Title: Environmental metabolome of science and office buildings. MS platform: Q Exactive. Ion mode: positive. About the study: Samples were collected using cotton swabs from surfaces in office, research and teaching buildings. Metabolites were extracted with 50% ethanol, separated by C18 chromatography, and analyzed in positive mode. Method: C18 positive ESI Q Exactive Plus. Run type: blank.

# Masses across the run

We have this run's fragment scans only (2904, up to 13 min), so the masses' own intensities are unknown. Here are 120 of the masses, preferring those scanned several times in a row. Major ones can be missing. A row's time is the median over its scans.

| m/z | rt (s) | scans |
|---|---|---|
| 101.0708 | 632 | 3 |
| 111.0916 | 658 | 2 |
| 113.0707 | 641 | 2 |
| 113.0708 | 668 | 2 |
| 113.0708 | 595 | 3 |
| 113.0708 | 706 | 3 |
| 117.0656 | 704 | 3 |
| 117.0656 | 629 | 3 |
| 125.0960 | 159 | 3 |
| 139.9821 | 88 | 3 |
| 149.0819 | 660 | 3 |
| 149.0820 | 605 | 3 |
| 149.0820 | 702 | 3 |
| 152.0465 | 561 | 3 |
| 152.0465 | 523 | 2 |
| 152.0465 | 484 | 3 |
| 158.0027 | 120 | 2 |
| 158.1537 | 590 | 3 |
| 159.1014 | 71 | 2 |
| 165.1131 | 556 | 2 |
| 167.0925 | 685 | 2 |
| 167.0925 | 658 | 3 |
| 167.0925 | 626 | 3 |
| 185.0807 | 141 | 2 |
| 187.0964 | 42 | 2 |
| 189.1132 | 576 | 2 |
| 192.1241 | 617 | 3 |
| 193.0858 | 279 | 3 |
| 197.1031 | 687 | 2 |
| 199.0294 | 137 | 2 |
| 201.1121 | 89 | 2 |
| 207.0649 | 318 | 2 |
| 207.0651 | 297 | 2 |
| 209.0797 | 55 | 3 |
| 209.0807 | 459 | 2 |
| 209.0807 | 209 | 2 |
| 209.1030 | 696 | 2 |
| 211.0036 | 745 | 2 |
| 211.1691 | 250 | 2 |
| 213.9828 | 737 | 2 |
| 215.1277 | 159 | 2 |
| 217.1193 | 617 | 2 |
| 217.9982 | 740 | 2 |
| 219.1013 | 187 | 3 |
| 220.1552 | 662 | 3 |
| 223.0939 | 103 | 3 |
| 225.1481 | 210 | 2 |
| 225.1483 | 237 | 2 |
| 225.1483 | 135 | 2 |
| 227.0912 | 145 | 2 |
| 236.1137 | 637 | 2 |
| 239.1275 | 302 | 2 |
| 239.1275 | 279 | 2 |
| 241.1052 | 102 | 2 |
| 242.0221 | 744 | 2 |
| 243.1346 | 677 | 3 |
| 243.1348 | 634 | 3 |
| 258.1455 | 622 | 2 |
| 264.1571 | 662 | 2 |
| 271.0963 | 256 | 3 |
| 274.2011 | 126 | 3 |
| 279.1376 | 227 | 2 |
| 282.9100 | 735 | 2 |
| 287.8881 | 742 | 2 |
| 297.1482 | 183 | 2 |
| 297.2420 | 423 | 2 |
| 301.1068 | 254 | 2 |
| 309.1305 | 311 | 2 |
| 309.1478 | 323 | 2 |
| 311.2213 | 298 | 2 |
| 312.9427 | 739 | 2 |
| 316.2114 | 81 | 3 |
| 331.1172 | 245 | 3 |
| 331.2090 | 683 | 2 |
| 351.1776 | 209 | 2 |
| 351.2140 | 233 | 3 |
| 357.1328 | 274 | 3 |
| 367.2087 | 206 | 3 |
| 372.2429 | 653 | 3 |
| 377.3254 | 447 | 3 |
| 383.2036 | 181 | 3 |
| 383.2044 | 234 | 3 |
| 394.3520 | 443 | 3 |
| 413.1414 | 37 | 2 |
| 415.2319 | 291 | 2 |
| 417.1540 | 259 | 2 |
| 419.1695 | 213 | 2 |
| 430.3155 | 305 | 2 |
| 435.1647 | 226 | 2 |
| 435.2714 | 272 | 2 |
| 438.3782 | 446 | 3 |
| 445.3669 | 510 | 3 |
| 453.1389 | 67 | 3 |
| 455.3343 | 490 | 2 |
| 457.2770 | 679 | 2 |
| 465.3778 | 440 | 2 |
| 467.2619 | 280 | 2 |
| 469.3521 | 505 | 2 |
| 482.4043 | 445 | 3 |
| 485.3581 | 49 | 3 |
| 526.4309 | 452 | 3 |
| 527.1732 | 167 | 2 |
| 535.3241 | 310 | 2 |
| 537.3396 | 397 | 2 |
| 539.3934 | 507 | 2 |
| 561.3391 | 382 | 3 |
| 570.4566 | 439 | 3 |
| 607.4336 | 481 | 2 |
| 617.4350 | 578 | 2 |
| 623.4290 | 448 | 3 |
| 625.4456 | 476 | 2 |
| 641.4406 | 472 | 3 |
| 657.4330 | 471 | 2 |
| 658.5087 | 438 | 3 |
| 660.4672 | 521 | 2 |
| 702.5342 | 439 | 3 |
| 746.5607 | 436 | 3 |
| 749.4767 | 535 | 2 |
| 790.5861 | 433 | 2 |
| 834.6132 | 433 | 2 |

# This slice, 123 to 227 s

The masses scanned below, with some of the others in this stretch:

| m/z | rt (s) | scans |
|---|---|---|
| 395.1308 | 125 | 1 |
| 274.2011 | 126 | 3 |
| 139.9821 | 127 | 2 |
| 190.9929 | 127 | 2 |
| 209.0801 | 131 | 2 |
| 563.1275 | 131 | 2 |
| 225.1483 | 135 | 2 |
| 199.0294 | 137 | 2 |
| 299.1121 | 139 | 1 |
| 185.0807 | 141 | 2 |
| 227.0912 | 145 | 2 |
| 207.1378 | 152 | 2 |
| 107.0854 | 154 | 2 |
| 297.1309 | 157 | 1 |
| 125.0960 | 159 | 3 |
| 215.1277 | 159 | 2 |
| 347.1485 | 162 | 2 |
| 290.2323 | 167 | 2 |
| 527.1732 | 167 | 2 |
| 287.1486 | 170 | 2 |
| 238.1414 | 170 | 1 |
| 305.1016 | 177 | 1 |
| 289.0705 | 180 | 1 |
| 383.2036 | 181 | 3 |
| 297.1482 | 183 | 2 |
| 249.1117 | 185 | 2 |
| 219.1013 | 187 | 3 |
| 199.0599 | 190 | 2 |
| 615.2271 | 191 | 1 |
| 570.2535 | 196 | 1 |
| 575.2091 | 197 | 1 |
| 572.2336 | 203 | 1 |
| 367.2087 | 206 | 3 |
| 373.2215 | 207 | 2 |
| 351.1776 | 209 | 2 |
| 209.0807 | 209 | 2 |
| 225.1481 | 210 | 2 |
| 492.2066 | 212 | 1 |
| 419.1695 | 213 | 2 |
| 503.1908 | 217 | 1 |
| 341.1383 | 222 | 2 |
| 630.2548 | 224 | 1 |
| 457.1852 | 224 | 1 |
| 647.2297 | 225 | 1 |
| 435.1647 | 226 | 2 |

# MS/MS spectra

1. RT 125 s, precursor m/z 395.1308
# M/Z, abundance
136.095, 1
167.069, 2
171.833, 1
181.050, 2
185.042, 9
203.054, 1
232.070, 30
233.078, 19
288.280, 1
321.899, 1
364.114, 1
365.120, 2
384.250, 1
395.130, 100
Level 2: Syringin | C17H24O9 | [M+Na]+ | COc1cc(C=CCO)cc(OC)c1OC1OC(CO)C(O)C(O)C1O Regioisomers cannot be ruled out by MS2. (Organic oxygen compounds > Organooxygen compounds).
Fragment ions:
395.130: precursor
365.120: C16H22NaO8+ loss of CH2O
233.078: C11H14NaO4+
232.070: C11H13NaO4+•
185.042: C6H10NaO5+

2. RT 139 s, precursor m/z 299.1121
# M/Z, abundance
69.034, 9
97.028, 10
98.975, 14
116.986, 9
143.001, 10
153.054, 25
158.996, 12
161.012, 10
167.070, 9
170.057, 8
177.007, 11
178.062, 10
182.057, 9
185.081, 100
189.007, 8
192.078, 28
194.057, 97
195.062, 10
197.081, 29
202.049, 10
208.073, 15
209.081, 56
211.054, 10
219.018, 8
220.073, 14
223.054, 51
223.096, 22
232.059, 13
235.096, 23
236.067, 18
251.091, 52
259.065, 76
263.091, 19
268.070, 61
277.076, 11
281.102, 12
Ion formula C14H19O7+; adduct and structure open.
Fragment ions:
281.102: C14H17O6+ loss of H2O
263.091: C14H15O5+ loss of 2 H2O
251.091: C13H15O5+ loss of CH4O2
236.067: C12H12O5+•
235.096: C13H15O4+ loss of CH2O2 + H2O
223.096: C12H15O4+ loss of C2H4O3
220.073: C12H12O4+•
209.081: C11H13O4+ loss of C3H6O3
208.073: C11H12O4+•
197.081: C10H13O4+
194.057: C10H10O4+•
192.078: C11H12O3+•
185.081: C9H13O4+
178.062: C10H10O3+•
167.070: C9H11O3+
153.054: C8H9O3+
97.028: C5H5O2+
69.034: C4H5O+

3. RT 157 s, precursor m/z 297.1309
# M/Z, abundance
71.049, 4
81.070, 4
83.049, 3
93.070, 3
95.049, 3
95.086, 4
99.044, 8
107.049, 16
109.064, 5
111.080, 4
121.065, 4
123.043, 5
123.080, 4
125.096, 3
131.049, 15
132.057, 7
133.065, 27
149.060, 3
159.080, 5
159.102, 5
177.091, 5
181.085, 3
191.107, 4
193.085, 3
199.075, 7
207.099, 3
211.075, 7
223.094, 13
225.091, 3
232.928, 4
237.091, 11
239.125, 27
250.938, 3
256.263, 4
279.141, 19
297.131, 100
Ion formula C13H22NaO6+; adduct and structure open. This ion alone may not settle the call.
Fragment ions:
297.131: precursor
239.125: C11H20NaO4+ loss of C2H2O2
223.094: C10H16NaO4+ loss of C3H6O2
207.099: C10H16NaO3+ loss of C3H6O3
191.107: C12H15O2+
181.085: C10H13O3+
177.091: C11H13O2+
159.102: C8H15O3+
159.080: C11H11O+
149.060: C9H9O2+
133.065: C9H9O+
132.057: C9H8O+•
131.049: C9H7O+
123.080: C8H11O+
123.043: C7H7O2+
121.065: C8H9O+
111.080: C7H11O+
109.064: C7H9O+
107.049: C7H7O+
99.044: C5H7O2+
95.086: C7H11+
95.049: C6H7O+
93.070: C7H9+
83.049: C5H7O+
81.070: C6H9+
71.049: C4H7O+

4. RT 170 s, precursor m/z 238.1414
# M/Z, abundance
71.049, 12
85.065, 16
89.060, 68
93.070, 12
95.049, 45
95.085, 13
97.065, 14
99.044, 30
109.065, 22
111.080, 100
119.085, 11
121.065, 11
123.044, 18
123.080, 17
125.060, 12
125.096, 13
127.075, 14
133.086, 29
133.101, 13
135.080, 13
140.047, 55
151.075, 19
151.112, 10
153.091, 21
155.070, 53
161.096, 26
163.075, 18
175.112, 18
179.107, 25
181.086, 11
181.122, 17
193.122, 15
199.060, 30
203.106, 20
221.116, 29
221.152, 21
By mass alone: 133.086 C6H13O3+, 127.075 C7H11O2+, 111.080 C7H11O+, 99.044 C5H7O2+, 97.065 C6H9O+, 95.085 C7H11+, 89.060 C4H9O2+, 85.065 C5H9O+, 71.049 C4H7O+.

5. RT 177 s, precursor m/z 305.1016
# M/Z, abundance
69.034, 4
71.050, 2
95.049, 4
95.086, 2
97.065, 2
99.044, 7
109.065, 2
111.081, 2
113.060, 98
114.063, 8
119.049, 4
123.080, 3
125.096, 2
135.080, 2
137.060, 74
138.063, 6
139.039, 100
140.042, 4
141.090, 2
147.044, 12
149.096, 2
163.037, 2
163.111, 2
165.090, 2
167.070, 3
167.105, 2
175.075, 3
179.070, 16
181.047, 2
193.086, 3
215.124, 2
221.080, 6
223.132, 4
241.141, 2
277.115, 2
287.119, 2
Ion C16H17O6+, likely [M+H]+ of C16H16O6; structure open.
Fragment ions:
221.080: C12H13O4+ loss of C4H4O2
179.070: C10H11O3+
147.044: C9H7O2+
139.039: C7H7O3+
137.060: C8H9O2+
113.060: C6H9O2+
99.044: C5H7O2+
69.034: C4H5O+

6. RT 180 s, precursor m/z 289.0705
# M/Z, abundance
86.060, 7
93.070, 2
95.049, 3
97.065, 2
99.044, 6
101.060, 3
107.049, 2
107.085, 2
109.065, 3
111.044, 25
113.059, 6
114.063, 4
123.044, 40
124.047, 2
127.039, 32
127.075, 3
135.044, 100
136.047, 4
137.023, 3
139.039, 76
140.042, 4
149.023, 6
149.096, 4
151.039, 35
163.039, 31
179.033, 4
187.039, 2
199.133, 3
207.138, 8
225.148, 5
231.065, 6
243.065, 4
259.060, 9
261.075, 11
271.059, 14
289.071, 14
Ion C15H13O6+, likely [M+H]+ of C15H12O6; structure open.
Possible structures for C15H12O6 [M+H]+ (probability):
2-(3,4-dihydroxyphenyl)-2H-chromene-3,5,7-triol, OC1=Cc2c(O)cc(O)cc2OC1c1ccc(O)c(O)c1, p=0.12
Oc1ccc2c(c1)OC1c3c(O)cc(O)cc3OC2C1O, p=0.06
2-(2,6-dihydroxyphenyl)-5,7-dihydroxy-4H-chromen-3-one, O=C1Cc2c(O)cc(O)cc2OC1c1c(O)cccc1O, p=0.05
not listed, p=0.77
Fragment ions:
289.071: precursor
271.059: C15H11O5+ loss of H2O
261.075: C14H13O5+ loss of CO
259.060: C14H11O5+ loss of CH2O
231.065: C13H11O4+ loss of C2H2O2
179.033: C9H7O4+
163.039: C9H7O3+
151.039: C8H7O3+
149.023: C8H5O3+
139.039: C7H7O3+
135.044: C8H7O2+
127.039: C6H7O3+
123.044: C7H7O2+
111.044: C6H7O2+
99.044: C5H7O2+

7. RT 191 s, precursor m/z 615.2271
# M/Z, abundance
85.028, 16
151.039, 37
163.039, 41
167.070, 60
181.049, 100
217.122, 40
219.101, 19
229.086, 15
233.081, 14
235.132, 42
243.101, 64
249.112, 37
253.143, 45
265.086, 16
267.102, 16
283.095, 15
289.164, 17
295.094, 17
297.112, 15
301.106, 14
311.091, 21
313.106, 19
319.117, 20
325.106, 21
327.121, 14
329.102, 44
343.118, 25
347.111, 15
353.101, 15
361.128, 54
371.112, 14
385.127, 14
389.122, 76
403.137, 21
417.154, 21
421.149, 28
Ion C28H39O15+, likely [M+H]+ of C28H38O15; structure open.
Fragment ions:
421.149: C21H25O9+
417.154: C22H25O8+
403.137: C21H23O8+
389.122: C20H21O8+
361.128: C19H21O7+
347.111: C18H19O7+
343.118: C19H19O6+
329.102: C18H17O6+
327.121: C19H19O5+
325.106: C19H17O5+
319.117: C17H19O6+
313.106: C18H17O5+
311.091: C18H15O5+
301.106: C17H17O5+
297.112: C18H17O4+
289.164: C14H25O6+
283.095: C17H15O4+
267.102: C17H15O3+
265.086: C17H13O3+
253.143: C14H21O4+
249.112: C14H17O4+
243.101: C15H15O3+
235.132: C14H19O3+
233.081: C13H13O4+
229.086: C14H13O3+
219.101: C13H15O3+
217.122: C14H17O2+
181.049: C9H9O4+
167.070: C9H11O3+
163.039: C9H7O3+
151.039: C8H7O3+
85.028: C4H5O2+

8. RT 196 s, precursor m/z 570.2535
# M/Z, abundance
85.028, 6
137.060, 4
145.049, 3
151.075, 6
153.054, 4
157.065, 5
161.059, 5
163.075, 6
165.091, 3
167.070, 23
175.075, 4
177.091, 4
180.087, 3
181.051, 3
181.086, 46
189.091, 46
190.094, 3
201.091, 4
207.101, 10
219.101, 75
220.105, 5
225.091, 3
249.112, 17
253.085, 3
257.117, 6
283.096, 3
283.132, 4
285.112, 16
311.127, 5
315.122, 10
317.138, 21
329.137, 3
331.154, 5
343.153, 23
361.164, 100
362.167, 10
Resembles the [M+NH4]+ spectrum of a known compound (COc1ccc(C2Oc3c(OC)cc(CCCO)cc3C2COC2OC(CO)C(O)C(O)C2O)cc1OC, m/z 554.2596); the precursor differs by +O. Formula C27H36O12, [M+NH4]+. The link is tentative.
Fragment ions:
361.164: C20H25O6+
343.153: C20H23O5+
331.154: C19H23O5+
317.138: C18H21O5+
315.122: C18H19O5+
311.127: C19H19O4+
285.112: C17H17O4+
283.132: C18H19O3+
283.096: C17H15O4+
257.117: C16H17O3+
253.085: C16H13O3+
225.091: C15H13O2+
207.101: C12H15O3+
189.091: C12H13O2+
181.086: C10H13O3+
177.091: C11H13O2+
175.075: C11H11O2+
167.070: C9H11O3+
165.091: C10H13O2+
163.075: C10H11O2+
161.059: C10H9O2+
157.065: C11H9O+
153.054: C8H9O3+
151.075: C9H11O2+
137.060: C8H9O2+
85.028: C4H5O2+

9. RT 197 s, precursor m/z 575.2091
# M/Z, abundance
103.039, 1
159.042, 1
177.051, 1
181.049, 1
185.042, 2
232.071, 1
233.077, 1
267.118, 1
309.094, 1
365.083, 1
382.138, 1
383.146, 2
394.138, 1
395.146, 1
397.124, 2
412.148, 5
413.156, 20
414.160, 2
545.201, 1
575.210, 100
Comes out with scan 8, and the two masses fit one molecule, C27H36O12, as [M+NH4]+ there and [M+Na]+ here. The ion is then C27H36NaO12+.
Fragment ions:
575.210: precursor
413.156: C21H26NaO7+
412.148: C21H25NaO7+•
397.124: C20H22NaO7+
383.146: C20H24NaO6+
309.094: C13H18NaO7+
185.042: C6H10NaO5+
181.049: C9H9O4+
159.042: C8H8NaO2+
103.039: C4H7O3+

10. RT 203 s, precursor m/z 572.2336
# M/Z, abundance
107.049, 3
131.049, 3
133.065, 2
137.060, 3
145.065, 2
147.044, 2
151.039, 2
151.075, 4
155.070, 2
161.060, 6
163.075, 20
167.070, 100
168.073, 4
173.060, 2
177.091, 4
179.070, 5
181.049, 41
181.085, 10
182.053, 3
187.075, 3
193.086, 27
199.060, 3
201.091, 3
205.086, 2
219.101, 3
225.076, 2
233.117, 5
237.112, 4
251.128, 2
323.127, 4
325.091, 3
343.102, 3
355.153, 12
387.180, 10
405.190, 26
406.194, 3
Ion C26H38NO13+, likely [M+NH4]+ of C26H34O13; structure open.
Fragment ions:
405.190: C22H29O7+
387.180: C22H27O6+
237.112: C13H17O4+
233.117: C14H17O3+
193.086: C11H13O3+
181.085: C10H13O3+
181.049: C9H9O4+
179.070: C10H11O3+
177.091: C11H13O2+
167.070: C9H11O3+
163.075: C10H11O2+
161.060: C10H9O2+

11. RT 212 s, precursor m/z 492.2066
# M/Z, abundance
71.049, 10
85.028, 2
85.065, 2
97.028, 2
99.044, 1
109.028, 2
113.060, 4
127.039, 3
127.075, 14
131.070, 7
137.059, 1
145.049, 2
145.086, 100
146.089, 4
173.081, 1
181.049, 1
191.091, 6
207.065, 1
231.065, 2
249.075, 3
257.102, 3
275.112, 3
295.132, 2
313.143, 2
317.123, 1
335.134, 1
Ion C21H34NO12+, likely [M+NH4]+ of C21H30O12; structure open.
Fragment ions:
191.091: C8H15O5+
145.086: C7H13O3+
131.070: C6H11O3+
127.075: C7H11O2+
71.049: C4H7O+

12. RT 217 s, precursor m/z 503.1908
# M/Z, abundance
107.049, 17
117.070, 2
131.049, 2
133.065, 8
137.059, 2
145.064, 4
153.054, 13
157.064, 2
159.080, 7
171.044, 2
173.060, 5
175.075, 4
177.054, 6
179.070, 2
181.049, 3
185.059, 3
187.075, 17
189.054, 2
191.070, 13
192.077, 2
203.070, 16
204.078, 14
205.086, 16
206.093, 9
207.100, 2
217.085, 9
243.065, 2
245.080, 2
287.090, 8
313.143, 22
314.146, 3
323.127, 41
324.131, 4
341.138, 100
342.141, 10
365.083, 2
Tentative composition C26H31O10+.
Fragment ions:
341.138: C20H21O5+
323.127: C20H19O4+
313.143: C19H21O4+
287.090: C16H15O5+
217.085: C13H13O3+
205.086: C12H13O3+
204.078: C12H12O3+•
203.070: C12H11O3+
191.070: C11H11O3+
187.075: C12H11O2+
177.054: C10H9O3+
173.060: C11H9O2+
159.080: C11H11O+
153.054: C8H9O3+
133.065: C9H9O+
107.049: C7H7O+

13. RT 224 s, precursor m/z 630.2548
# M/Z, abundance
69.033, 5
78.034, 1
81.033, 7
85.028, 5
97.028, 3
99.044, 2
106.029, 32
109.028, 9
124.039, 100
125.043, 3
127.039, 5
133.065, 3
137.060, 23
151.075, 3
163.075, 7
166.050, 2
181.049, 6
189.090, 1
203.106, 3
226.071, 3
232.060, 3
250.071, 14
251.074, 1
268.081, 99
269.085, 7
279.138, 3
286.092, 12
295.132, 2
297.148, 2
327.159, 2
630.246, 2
Ion formula C32H40NO12+; adduct and structure open.
Fragment ions:
286.092: C12H16NO7+
268.081: C12H14NO6+
250.071: C12H12NO5+
181.049: C9H9O4+
163.075: C10H11O2+
137.060: C8H9O2+
127.039: C6H7O3+
124.039: C6H6NO2+
109.028: C6H5O2+
106.029: C6H4NO+
85.028: C4H5O2+
81.033: C5H5O+
69.033: C4H5O+

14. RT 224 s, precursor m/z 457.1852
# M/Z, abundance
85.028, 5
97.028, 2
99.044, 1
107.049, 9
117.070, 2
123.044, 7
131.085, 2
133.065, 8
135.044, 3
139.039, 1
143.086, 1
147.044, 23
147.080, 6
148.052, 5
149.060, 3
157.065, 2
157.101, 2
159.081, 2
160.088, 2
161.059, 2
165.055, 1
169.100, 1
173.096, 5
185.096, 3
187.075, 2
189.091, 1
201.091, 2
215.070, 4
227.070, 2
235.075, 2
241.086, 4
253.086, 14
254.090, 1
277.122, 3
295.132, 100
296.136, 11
Ion formula C25H29O8+; adduct and structure open.
Fragment ions:
295.132: C19H19O3+
253.086: C16H13O3+
241.086: C15H13O3+
173.096: C12H13O+
147.080: C10H11O+
147.044: C9H7O2+
133.065: C9H9O+
123.044: C7H7O2+
107.049: C7H7O+
85.028: C4H5O2+

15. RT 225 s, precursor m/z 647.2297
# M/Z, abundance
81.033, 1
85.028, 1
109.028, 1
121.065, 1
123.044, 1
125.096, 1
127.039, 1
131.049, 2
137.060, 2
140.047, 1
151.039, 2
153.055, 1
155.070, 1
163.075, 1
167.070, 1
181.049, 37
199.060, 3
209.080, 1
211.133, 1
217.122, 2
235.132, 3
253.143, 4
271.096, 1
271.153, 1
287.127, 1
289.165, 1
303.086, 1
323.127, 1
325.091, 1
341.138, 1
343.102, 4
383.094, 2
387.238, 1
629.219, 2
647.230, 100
Ion C30H40NaO14+, likely [M+Na]+ of C30H40O14; structure open.
Possible structures for C30H40O14 [M+Na]+ (probability):
COc1cc(C(=O)OCC2OC(OC3CC4(C)COC(C)(C3)C4(O)C=CC(C)=CC(=O)O)C(O)C(O)C2O)cc(OC)c1O, p=0.40
not listed, p=0.60
Fragment ions:
647.230: precursor
629.219: C30H38NaO13+ loss of H2O
383.094: C15H20NaO10+
343.102: C15H19O9+
325.091: C15H17O8+
253.143: C14H21O4+
235.132: C14H19O3+
217.122: C14H17O2+
199.060: C9H11O5+
181.049: C9H9O4+
151.039: C8H7O3+
137.060: C8H9O2+
131.049: C9H7O+

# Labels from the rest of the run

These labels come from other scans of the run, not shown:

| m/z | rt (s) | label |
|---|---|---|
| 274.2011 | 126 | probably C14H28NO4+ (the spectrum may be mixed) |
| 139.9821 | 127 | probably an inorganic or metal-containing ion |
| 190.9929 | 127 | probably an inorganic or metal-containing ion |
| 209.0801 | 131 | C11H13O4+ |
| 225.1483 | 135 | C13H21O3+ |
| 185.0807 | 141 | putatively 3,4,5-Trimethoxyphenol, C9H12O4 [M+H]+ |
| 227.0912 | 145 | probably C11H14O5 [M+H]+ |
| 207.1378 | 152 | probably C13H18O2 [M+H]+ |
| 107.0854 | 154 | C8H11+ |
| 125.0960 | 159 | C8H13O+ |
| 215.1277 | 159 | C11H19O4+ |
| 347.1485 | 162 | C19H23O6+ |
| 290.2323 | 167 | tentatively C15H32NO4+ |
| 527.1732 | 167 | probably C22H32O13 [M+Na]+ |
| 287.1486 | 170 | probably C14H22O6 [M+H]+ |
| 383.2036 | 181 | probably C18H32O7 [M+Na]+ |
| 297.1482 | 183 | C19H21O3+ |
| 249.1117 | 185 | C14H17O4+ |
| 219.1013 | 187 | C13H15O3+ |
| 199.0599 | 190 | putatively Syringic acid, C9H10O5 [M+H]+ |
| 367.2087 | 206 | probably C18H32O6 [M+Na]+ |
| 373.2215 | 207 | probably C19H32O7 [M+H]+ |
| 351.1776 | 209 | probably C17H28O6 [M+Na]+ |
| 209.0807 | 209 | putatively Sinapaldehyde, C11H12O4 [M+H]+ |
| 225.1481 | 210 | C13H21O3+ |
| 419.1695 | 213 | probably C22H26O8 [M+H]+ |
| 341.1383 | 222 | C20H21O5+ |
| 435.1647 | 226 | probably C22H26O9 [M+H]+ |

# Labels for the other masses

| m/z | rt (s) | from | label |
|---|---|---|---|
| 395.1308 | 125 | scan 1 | putatively Syringin or an isomer, C17H24O9 [M+Na]+ |
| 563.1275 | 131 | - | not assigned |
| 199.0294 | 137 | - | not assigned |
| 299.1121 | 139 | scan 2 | C14H19O7+ |
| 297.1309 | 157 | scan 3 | probably C13H22NaO6+ |
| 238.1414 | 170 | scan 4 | not assigned |
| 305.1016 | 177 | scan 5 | probably C16H16O6 [M+H]+ |
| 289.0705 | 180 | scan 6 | probably C15H12O6 [M+H]+ |
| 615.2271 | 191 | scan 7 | probably C28H38O15 [M+H]+ |
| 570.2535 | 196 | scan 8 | probably C27H36O12 [M+NH4]+ |
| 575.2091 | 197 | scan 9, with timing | probably [M+Na]+ of the molecule that gives 570.2535 (C27H36O12) |
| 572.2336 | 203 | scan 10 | probably C26H34O13 [M+NH4]+ |
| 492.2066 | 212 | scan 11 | probably C21H30O12 [M+NH4]+ |
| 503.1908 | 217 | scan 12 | tentatively C26H31O10+ |
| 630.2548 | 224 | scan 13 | C32H40NO12+ |
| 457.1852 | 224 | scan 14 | C25H29O8+ |
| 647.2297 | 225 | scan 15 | probably C30H40O14 [M+Na]+ |

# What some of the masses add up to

- At 196 s, 2 masses probably come from one molecule, C27H36O12: 570.2535 [M+NH4]+ and 575.2091 [M+Na]+.